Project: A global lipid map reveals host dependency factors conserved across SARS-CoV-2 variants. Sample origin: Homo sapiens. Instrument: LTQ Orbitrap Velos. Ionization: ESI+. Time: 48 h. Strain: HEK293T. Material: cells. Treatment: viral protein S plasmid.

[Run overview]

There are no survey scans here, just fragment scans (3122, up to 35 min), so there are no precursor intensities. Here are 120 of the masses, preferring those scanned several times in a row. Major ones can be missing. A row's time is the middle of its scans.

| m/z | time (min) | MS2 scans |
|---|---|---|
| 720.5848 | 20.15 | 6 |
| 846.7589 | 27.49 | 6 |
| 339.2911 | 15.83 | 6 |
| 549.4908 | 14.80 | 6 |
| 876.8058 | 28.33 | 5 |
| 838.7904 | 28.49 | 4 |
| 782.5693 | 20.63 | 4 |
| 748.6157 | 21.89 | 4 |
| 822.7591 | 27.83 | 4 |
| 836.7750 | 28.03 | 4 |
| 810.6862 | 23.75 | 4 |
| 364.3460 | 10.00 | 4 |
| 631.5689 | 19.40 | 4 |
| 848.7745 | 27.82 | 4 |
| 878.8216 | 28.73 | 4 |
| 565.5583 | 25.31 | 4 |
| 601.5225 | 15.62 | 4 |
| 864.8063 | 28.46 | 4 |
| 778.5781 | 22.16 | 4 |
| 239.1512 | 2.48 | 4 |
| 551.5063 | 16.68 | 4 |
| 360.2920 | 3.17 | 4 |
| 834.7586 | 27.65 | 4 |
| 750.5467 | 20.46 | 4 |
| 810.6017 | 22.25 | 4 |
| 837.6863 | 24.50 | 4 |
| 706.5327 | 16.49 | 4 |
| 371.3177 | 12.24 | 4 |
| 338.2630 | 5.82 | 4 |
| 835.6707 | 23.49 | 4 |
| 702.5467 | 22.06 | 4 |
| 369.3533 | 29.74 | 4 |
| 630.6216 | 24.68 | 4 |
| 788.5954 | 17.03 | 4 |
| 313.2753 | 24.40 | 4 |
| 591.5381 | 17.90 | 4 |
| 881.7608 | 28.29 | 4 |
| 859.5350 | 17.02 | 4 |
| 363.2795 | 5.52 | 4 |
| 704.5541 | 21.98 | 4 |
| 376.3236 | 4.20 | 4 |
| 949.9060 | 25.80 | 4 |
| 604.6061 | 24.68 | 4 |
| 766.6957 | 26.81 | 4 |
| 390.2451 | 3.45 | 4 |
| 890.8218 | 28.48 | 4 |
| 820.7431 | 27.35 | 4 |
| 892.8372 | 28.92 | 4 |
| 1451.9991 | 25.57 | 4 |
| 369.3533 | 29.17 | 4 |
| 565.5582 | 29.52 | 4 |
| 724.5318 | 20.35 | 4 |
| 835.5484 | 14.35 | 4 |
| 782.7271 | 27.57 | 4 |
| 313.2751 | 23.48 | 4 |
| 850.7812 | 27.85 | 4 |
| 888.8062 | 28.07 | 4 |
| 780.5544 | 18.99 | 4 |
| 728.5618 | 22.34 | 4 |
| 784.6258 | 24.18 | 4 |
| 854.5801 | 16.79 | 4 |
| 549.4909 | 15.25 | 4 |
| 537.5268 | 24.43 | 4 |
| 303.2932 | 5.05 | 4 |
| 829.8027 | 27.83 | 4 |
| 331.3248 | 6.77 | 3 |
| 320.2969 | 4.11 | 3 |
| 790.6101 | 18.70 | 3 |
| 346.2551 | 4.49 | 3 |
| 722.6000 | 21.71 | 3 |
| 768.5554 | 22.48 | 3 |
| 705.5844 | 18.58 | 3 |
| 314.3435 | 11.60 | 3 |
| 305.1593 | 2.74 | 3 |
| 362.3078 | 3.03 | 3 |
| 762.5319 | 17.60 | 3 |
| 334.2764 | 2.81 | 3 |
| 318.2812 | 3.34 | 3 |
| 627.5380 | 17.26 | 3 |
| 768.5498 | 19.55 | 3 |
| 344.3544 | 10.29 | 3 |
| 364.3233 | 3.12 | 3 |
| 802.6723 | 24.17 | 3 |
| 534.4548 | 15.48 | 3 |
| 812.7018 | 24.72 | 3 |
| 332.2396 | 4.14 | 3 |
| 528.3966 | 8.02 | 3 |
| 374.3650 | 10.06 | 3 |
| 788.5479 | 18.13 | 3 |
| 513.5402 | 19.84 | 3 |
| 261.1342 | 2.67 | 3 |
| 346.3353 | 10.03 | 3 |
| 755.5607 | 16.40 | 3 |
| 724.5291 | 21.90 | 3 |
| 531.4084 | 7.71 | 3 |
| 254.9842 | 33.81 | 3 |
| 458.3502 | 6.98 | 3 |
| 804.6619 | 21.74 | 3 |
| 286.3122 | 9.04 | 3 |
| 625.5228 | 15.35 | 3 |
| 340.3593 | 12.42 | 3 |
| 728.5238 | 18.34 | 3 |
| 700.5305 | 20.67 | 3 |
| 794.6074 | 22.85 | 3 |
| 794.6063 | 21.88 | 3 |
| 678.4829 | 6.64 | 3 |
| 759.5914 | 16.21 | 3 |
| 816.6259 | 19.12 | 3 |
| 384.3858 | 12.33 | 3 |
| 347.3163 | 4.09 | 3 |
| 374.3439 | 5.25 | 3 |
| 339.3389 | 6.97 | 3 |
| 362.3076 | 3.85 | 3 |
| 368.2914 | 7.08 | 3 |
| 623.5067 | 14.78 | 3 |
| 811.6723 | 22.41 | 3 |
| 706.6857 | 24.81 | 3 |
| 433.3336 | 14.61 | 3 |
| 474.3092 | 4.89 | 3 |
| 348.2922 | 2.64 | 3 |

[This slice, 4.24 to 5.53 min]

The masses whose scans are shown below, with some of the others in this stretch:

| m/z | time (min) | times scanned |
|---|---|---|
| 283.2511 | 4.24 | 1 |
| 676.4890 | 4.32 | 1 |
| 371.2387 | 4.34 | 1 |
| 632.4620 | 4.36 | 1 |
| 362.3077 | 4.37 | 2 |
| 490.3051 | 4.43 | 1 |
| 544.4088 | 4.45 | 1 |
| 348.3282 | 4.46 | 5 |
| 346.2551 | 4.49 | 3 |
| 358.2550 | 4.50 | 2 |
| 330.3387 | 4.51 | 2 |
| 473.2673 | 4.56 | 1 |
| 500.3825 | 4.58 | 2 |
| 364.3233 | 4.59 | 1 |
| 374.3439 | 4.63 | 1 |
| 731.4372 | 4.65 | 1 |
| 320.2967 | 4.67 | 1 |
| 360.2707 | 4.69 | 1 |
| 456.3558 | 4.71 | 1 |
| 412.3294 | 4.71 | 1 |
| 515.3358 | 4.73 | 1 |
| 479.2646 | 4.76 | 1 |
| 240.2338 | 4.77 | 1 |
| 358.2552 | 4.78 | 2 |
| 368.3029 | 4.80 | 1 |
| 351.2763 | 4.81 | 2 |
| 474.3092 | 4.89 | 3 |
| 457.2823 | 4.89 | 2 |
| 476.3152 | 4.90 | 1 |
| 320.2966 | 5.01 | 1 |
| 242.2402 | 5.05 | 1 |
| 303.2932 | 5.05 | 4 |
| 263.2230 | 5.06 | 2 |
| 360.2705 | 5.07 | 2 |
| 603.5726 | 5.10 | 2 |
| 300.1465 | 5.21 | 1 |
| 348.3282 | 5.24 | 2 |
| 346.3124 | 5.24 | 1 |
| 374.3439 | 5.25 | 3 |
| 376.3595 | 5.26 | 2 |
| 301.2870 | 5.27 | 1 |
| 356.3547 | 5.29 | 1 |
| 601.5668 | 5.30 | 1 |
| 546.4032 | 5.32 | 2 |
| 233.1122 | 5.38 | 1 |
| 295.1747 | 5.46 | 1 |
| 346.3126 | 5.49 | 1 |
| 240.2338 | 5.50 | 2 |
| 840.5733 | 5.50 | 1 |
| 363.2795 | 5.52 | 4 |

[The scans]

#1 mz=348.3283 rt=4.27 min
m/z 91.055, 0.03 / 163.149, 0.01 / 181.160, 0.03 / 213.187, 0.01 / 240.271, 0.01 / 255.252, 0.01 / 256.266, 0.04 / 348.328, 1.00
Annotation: Ion formula C23H42NO+; adduct and structure open. (p = 1.00). Likely class: Benzene and substituted derivatives.
Fragment ions:
91.055: C7H7+
163.149: C12H19+
181.160: C12H21O+
240.271: C16H34N+
256.266: C16H34NO+ (C7H8 lost)
348.328: precursor

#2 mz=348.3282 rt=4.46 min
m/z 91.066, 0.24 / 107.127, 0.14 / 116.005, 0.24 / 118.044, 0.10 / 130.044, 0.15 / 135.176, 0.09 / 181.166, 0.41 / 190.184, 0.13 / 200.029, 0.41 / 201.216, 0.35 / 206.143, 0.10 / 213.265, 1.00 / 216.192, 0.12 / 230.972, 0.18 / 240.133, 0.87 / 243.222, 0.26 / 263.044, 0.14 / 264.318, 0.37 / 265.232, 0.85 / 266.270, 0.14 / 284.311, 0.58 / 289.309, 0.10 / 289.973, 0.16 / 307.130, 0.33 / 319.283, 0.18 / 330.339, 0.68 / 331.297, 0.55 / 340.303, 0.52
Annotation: Ion formula C23H42NO+; adduct and structure open. A better scan would help confirm this. Much of the strong signal is not assigned to this ion.

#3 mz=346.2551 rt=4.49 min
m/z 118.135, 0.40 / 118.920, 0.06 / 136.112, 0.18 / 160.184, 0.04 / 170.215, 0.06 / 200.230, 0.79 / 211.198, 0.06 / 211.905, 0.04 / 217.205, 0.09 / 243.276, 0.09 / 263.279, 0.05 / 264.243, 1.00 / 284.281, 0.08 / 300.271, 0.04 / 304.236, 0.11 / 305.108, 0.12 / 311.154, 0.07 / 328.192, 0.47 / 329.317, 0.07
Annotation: Fragments with one fitting formula: 136.112 C9H14N+, 118.135 C5H16N3+.

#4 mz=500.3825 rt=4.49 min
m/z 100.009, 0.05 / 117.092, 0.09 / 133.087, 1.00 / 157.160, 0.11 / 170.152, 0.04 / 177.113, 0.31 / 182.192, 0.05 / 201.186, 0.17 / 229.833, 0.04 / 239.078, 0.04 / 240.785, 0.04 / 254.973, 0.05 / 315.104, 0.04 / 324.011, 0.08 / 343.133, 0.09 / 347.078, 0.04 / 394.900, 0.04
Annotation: C24H54NO9+; most likely C24H50O9 as [M+NH4]+. No structure assigned. (p = 0.95). Likely class: Organooxygen compounds.
Fragment ions:
117.092: C6H13O2+
133.087: C6H13O3+
157.160: C10H21O+
177.113: C8H17O4+
182.192: C12H24N+
201.186: C12H25O2+
Chance of each structure for C24H50O9 [M+NH4]+:
0.47 CCCCCCCCOCCOCCOCCOCCOCCOCCOCCOCCO
0.09 CCCCC(CC)COCCOCCOCCOCCOCCOCCOCCOCCO
0.44 none of these

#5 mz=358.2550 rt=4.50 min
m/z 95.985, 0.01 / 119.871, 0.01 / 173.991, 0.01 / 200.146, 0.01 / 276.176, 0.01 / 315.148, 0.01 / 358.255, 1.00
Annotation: Best ion formula, uncertain: C26H32N+. A better scan would help confirm this.

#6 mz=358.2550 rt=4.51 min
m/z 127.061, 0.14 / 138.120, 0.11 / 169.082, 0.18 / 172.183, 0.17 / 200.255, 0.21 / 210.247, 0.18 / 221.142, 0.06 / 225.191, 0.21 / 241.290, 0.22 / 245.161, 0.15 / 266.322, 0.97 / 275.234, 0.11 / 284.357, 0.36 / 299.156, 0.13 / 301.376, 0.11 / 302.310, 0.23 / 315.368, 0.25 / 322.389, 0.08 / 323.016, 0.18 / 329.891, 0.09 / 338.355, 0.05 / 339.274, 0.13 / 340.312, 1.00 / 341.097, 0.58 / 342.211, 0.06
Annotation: Best ion formula, uncertain: C26H32N+. A better scan would help confirm this. Much of the strong signal is not assigned to this ion.

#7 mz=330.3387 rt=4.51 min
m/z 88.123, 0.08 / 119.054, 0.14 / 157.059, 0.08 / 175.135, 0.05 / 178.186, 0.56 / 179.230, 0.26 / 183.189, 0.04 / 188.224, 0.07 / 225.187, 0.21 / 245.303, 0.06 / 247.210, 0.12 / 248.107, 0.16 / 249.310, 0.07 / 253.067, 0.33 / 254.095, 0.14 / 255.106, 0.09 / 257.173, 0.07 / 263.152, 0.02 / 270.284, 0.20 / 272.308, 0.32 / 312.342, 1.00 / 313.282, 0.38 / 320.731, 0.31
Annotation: Best ion formula, uncertain: C20H44NO2+. Much of the strong signal is not assigned to this ion.

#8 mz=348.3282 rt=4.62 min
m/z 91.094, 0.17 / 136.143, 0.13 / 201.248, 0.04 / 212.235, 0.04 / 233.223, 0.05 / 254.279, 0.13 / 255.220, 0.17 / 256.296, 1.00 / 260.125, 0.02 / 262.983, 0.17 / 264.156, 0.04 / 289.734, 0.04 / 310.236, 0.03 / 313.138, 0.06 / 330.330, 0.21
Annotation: Best ion formula, uncertain: C23H42NO+. A better scan would help confirm this. Much of the strong signal is not assigned to this ion.

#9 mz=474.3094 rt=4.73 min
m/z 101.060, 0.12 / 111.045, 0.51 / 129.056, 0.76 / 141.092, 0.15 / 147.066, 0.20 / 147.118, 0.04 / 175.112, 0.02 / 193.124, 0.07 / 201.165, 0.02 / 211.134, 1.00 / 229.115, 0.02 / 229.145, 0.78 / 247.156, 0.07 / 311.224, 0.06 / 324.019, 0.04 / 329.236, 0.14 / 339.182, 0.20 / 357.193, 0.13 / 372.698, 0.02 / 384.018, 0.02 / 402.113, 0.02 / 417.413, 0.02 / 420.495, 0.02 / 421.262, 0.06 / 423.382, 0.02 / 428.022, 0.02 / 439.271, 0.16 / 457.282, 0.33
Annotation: Ion formula C24H44NO8+; adduct and structure open. (p = 0.97).
Fragment ions:
101.060: C5H9O2+
111.045: C6H7O2+
129.056: C6H9O3+
141.092: C8H13O2+
147.066: C6H11O4+
193.124: C12H17O2+
211.134: C12H19O3+
229.145: C12H21O4+
311.224: C18H31O4+
357.193: C18H29O7+
421.262: C24H37O6+ (2 H2O + NH3 lost)
439.271: C24H39O7+ (H2O + NH3 lost)
457.282: C24H41O8+ (NH3 lost)

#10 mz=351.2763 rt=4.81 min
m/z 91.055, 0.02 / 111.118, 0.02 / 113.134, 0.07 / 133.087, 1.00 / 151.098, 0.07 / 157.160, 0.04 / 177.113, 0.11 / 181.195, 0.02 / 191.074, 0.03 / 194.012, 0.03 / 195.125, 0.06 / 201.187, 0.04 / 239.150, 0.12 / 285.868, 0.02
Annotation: Tentatively 3,6,9,12,15-Pentaoxatricosan-1-ol, CCCCCCCCOCCOCCOCCOCCOCCO (C18H38O6, [M+H]+). (p = 0.70). Likely class: Organooxygen compounds.
Fragment ions:
113.134: C8H17+
133.087: C6H13O3+
151.098: C6H15O4+
157.160: C10H21O+
177.113: C8H17O4+
201.187: C12H25O2+
239.150: C10H23O6+
Chance of each structure for C18H38O6 [M+H]+:
0.70 3,6,9,12,15-Pentaoxatricosan-1-ol, CCCCCCCCOCCOCCOCCOCCOCCO
0.30 none of these

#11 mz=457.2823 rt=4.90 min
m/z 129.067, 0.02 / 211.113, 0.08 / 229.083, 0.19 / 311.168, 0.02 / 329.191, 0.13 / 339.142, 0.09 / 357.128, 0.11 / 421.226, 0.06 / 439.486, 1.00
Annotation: Best ion formula, uncertain: C24H41O8+. A better scan would help confirm this. Much of the strong signal is not assigned to this ion.

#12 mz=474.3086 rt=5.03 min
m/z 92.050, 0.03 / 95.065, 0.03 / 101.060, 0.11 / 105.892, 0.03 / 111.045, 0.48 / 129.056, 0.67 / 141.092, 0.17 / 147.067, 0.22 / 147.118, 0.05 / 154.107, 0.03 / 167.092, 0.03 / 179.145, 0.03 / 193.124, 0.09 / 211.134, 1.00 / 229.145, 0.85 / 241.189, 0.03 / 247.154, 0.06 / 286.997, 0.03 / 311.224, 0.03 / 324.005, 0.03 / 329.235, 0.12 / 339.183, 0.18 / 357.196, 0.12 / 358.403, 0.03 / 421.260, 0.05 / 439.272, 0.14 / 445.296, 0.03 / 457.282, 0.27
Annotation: Ion formula C24H44NO8+; adduct and structure open. (p = 0.97).
Fragment ions:
101.060: C5H9O2+
111.045: C6H7O2+
129.056: C6H9O3+
141.092: C8H13O2+
147.067: C6H11O4+
147.118: C11H15+
193.124: C12H17O2+
211.134: C12H19O3+
229.145: C12H21O4+
329.235: C18H33O5+
421.260: C24H37O6+ (2 H2O + NH3 lost)
439.272: C24H39O7+ (H2O + NH3 lost)
457.282: C24H41O8+ (NH3 lost)

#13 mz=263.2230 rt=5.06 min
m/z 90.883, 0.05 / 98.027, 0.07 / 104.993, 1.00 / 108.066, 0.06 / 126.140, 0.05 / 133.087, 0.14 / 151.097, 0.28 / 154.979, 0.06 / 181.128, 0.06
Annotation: Ion formula C14H31O4+; adduct and structure open. A better scan would help confirm this. Much of the strong signal is not assigned to this ion.

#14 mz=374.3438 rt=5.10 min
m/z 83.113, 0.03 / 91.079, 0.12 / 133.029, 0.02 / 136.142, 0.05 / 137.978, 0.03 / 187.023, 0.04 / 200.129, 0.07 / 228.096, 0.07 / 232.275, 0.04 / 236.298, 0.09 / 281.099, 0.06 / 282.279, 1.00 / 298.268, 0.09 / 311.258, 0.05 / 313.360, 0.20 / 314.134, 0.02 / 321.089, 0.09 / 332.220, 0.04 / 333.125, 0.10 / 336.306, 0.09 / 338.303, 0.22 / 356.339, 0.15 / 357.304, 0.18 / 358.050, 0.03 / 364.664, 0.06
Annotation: Best ion formula, uncertain: C25H44NO+.

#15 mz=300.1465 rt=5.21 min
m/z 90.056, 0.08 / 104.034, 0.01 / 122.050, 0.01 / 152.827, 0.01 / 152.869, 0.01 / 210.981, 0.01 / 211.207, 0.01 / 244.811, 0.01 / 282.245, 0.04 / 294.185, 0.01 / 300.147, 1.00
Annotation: Fragments with one fitting formula: 90.056 C3H8NO2+.

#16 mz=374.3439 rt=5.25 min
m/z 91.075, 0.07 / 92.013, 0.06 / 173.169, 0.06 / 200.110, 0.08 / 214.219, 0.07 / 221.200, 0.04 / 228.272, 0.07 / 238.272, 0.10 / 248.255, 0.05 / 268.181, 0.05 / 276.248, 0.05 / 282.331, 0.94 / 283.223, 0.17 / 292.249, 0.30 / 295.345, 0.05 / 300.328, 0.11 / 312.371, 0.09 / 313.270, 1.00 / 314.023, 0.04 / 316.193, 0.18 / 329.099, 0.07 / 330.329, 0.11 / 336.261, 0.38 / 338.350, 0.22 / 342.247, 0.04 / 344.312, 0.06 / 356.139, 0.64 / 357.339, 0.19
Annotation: Best ion formula, uncertain: C25H44NO+. A better scan would help confirm this. Much of the strong signal is not assigned to this ion.

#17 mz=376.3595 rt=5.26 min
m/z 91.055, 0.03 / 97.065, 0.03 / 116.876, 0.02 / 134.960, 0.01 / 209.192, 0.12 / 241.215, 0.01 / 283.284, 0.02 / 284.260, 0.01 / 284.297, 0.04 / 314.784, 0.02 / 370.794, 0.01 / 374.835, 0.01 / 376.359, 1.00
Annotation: Ion formula C25H46NO+; adduct and structure open. (p = 0.96).
Fragment ions:
91.055: C7H7+
97.065: C6H9O+
209.192: C14H25O+
284.297: C18H38NO+ (C7H8 lost)
376.359: precursor

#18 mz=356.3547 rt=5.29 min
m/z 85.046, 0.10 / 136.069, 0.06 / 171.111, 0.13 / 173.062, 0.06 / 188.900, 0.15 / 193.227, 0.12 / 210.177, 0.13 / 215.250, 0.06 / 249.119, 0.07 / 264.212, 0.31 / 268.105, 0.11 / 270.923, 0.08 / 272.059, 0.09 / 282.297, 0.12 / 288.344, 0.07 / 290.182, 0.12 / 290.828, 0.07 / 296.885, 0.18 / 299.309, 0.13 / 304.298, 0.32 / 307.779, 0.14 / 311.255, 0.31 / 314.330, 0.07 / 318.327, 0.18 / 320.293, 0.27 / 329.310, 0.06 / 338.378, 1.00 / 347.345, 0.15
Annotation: Best ion formula, uncertain: C22H46NO2+. Much of the strong signal is not assigned to this ion.

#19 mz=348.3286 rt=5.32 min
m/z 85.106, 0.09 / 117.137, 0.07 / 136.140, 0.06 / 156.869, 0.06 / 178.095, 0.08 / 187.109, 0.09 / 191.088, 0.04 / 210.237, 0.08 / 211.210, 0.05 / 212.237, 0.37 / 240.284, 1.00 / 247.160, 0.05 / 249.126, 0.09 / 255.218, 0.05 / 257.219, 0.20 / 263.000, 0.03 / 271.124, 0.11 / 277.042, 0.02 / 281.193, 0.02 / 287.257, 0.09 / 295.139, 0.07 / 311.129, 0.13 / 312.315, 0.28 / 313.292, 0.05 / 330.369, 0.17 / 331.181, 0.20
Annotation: Best ion formula, uncertain: C23H42NO+. A better scan would help confirm this. Much of the strong signal is not assigned to this ion.

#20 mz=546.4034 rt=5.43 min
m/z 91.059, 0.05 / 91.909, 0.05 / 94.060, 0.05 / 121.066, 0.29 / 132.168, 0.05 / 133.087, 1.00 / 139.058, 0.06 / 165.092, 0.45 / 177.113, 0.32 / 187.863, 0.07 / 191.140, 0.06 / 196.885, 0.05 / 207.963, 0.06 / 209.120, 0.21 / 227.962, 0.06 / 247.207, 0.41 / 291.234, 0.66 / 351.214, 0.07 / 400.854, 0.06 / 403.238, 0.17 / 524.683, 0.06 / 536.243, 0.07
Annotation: [M+NH4]+ of C29H52O8; a weak lead is CCCCCCCCCc1ccc(OCCOCCOCCOCCOCCOCCOCCO)cc1 or something close to it. (p = 0.51).
Fragment ions:
121.066: C8H9O+
165.092: C10H13O2+
247.207: C17H27O+
291.234: C19H31O2+
Chance of each structure for C29H52O8 [M+NH4]+:
0.21 CCCCCCCCCc1ccc(OCCOCCOCCOCCOCCOCCOCCO)cc1
0.17 CCCCCCC(C)(C)c1ccc(OCCOCCOCCOCCOCCOCCOCCO)cc1
0.62 none of these

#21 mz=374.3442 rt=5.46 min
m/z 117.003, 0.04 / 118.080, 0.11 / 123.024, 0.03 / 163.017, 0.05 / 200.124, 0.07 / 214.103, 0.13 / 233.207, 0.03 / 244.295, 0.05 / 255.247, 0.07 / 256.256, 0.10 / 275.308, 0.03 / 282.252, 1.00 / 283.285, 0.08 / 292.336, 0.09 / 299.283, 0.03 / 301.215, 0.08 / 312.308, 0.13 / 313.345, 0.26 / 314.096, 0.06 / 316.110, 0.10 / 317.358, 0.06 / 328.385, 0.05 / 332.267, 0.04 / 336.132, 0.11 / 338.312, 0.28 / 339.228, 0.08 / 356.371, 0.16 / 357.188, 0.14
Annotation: Best ion formula, uncertain: C25H44NO+. A better scan would help confirm this. Much of the strong signal is not assigned to this ion.

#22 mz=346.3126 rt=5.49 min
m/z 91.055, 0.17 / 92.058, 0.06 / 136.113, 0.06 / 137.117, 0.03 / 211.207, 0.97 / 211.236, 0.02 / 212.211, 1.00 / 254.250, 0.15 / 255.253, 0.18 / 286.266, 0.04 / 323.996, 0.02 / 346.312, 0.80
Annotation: C23H40NO+; most likely C23H40NO as [M]+. No structure assigned. (p = 0.75). Likely class: Benzene and substituted derivatives.
Fragment ions:
91.055: C7H7+
136.113: C9H14N+
211.207: C14H27O+
254.250: C16H32NO+ (C7H8 lost)
346.312: precursor
Chance of each structure for C23H40NO [M]+:
0.10 CCCCCCCCCCC(=O)CCC[N+](C)(C)Cc1ccccc1 (in silico)
0.05 CCCCCCCCCC(=O)CCCC[N+](C)(C)Cc1ccccc1 (in silico)
0.03 CCCCCCCCCCCC(=O)CC[N+](C)(C)Cc1ccccc1 (in silico)
0.82 none of these

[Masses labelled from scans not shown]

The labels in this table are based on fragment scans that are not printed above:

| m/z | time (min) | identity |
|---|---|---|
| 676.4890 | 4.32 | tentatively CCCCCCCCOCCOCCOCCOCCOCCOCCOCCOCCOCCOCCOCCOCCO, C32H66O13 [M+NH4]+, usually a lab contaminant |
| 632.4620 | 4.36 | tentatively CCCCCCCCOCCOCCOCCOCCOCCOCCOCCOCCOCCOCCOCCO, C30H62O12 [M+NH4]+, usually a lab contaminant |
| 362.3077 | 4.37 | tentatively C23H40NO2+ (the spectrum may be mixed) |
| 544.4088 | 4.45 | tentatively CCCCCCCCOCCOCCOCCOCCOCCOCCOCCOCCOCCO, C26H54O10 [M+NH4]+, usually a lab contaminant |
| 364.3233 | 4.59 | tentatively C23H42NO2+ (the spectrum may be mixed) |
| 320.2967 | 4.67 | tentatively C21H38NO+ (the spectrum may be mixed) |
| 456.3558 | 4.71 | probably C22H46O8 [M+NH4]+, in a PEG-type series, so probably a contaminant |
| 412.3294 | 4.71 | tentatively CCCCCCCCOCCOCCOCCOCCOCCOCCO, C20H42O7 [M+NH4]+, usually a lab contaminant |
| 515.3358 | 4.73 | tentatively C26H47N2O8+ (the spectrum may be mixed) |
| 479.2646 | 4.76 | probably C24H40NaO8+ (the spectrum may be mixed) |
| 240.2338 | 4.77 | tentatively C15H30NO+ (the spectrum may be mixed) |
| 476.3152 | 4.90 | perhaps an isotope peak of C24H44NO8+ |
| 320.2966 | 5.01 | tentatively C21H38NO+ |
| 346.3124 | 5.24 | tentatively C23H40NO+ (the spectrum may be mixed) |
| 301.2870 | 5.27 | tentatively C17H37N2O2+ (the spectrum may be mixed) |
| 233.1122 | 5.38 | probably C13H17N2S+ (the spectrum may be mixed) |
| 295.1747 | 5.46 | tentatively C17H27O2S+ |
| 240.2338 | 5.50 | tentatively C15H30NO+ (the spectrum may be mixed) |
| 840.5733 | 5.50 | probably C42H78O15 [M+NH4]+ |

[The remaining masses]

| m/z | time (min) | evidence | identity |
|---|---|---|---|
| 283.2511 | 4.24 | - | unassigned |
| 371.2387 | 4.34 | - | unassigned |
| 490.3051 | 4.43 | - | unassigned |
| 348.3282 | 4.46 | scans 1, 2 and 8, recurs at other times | C23H42NO+ (perhaps background, or a peak's tail) |
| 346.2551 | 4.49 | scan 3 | unassigned |
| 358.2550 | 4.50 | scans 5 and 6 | tentatively C26H32N+ |
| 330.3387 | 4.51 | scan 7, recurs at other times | tentatively C20H44NO2+ (the spectrum may be mixed) (perhaps background, or a peak's tail) |
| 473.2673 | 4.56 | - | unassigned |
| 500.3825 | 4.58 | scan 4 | probably C24H50O9 [M+NH4]+, in a PEG-type series, so probably a contaminant |
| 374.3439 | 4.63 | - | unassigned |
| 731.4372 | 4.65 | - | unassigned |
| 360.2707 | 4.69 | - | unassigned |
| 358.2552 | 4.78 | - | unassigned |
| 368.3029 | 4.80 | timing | probably [M+NH4]+ of the molecule that gives 351.2763 (tentatively 3,6,9,12,15-Pentaoxatricosan-1-ol), usually a lab contaminant |
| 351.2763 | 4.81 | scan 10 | tentatively 3,6,9,12,15-Pentaoxatricosan-1-ol, C18H38O6 [M+H]+, usually a lab contaminant |
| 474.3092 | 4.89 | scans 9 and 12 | C24H44NO8+ |
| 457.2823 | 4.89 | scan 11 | tentatively C24H41O8+ (the spectrum may be mixed) |
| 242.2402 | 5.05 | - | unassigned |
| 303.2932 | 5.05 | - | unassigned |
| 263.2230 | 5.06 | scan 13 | probably C14H31O4+ (the spectrum may be mixed) |
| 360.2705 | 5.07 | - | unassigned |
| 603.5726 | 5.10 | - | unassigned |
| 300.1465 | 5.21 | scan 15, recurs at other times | unassigned (perhaps background, or a peak's tail) |
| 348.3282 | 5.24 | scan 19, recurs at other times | tentatively C23H42NO+ (the spectrum may be mixed) (perhaps background, or a peak's tail) |
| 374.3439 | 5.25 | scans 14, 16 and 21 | tentatively C25H44NO+ |
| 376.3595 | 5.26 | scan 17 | C25H46NO+ |
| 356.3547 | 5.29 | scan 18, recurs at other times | tentatively C22H46NO2+ (the spectrum may be mixed) (perhaps background, or a peak's tail) |
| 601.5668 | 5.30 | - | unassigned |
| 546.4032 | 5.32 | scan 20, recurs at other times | tentatively CCCCCCCCCc1ccc(OCCOCCOCCOCCOCCOCCOCCO)cc1 or an isomer, C29H52O8 [M+NH4]+, usually a lab contaminant (perhaps background, or a peak's tail) |
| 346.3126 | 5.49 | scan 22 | probably C23H40NO [M]+ |
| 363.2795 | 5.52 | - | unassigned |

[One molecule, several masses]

- At 4.81 min, 2 masses probably come from one molecule, tentatively 3,6,9,12,15-Pentaoxatricosan-1-ol (C18H38O6), usually a lab contaminant: 351.2763 [M+H]+ and 368.3029 [M+NH4]+.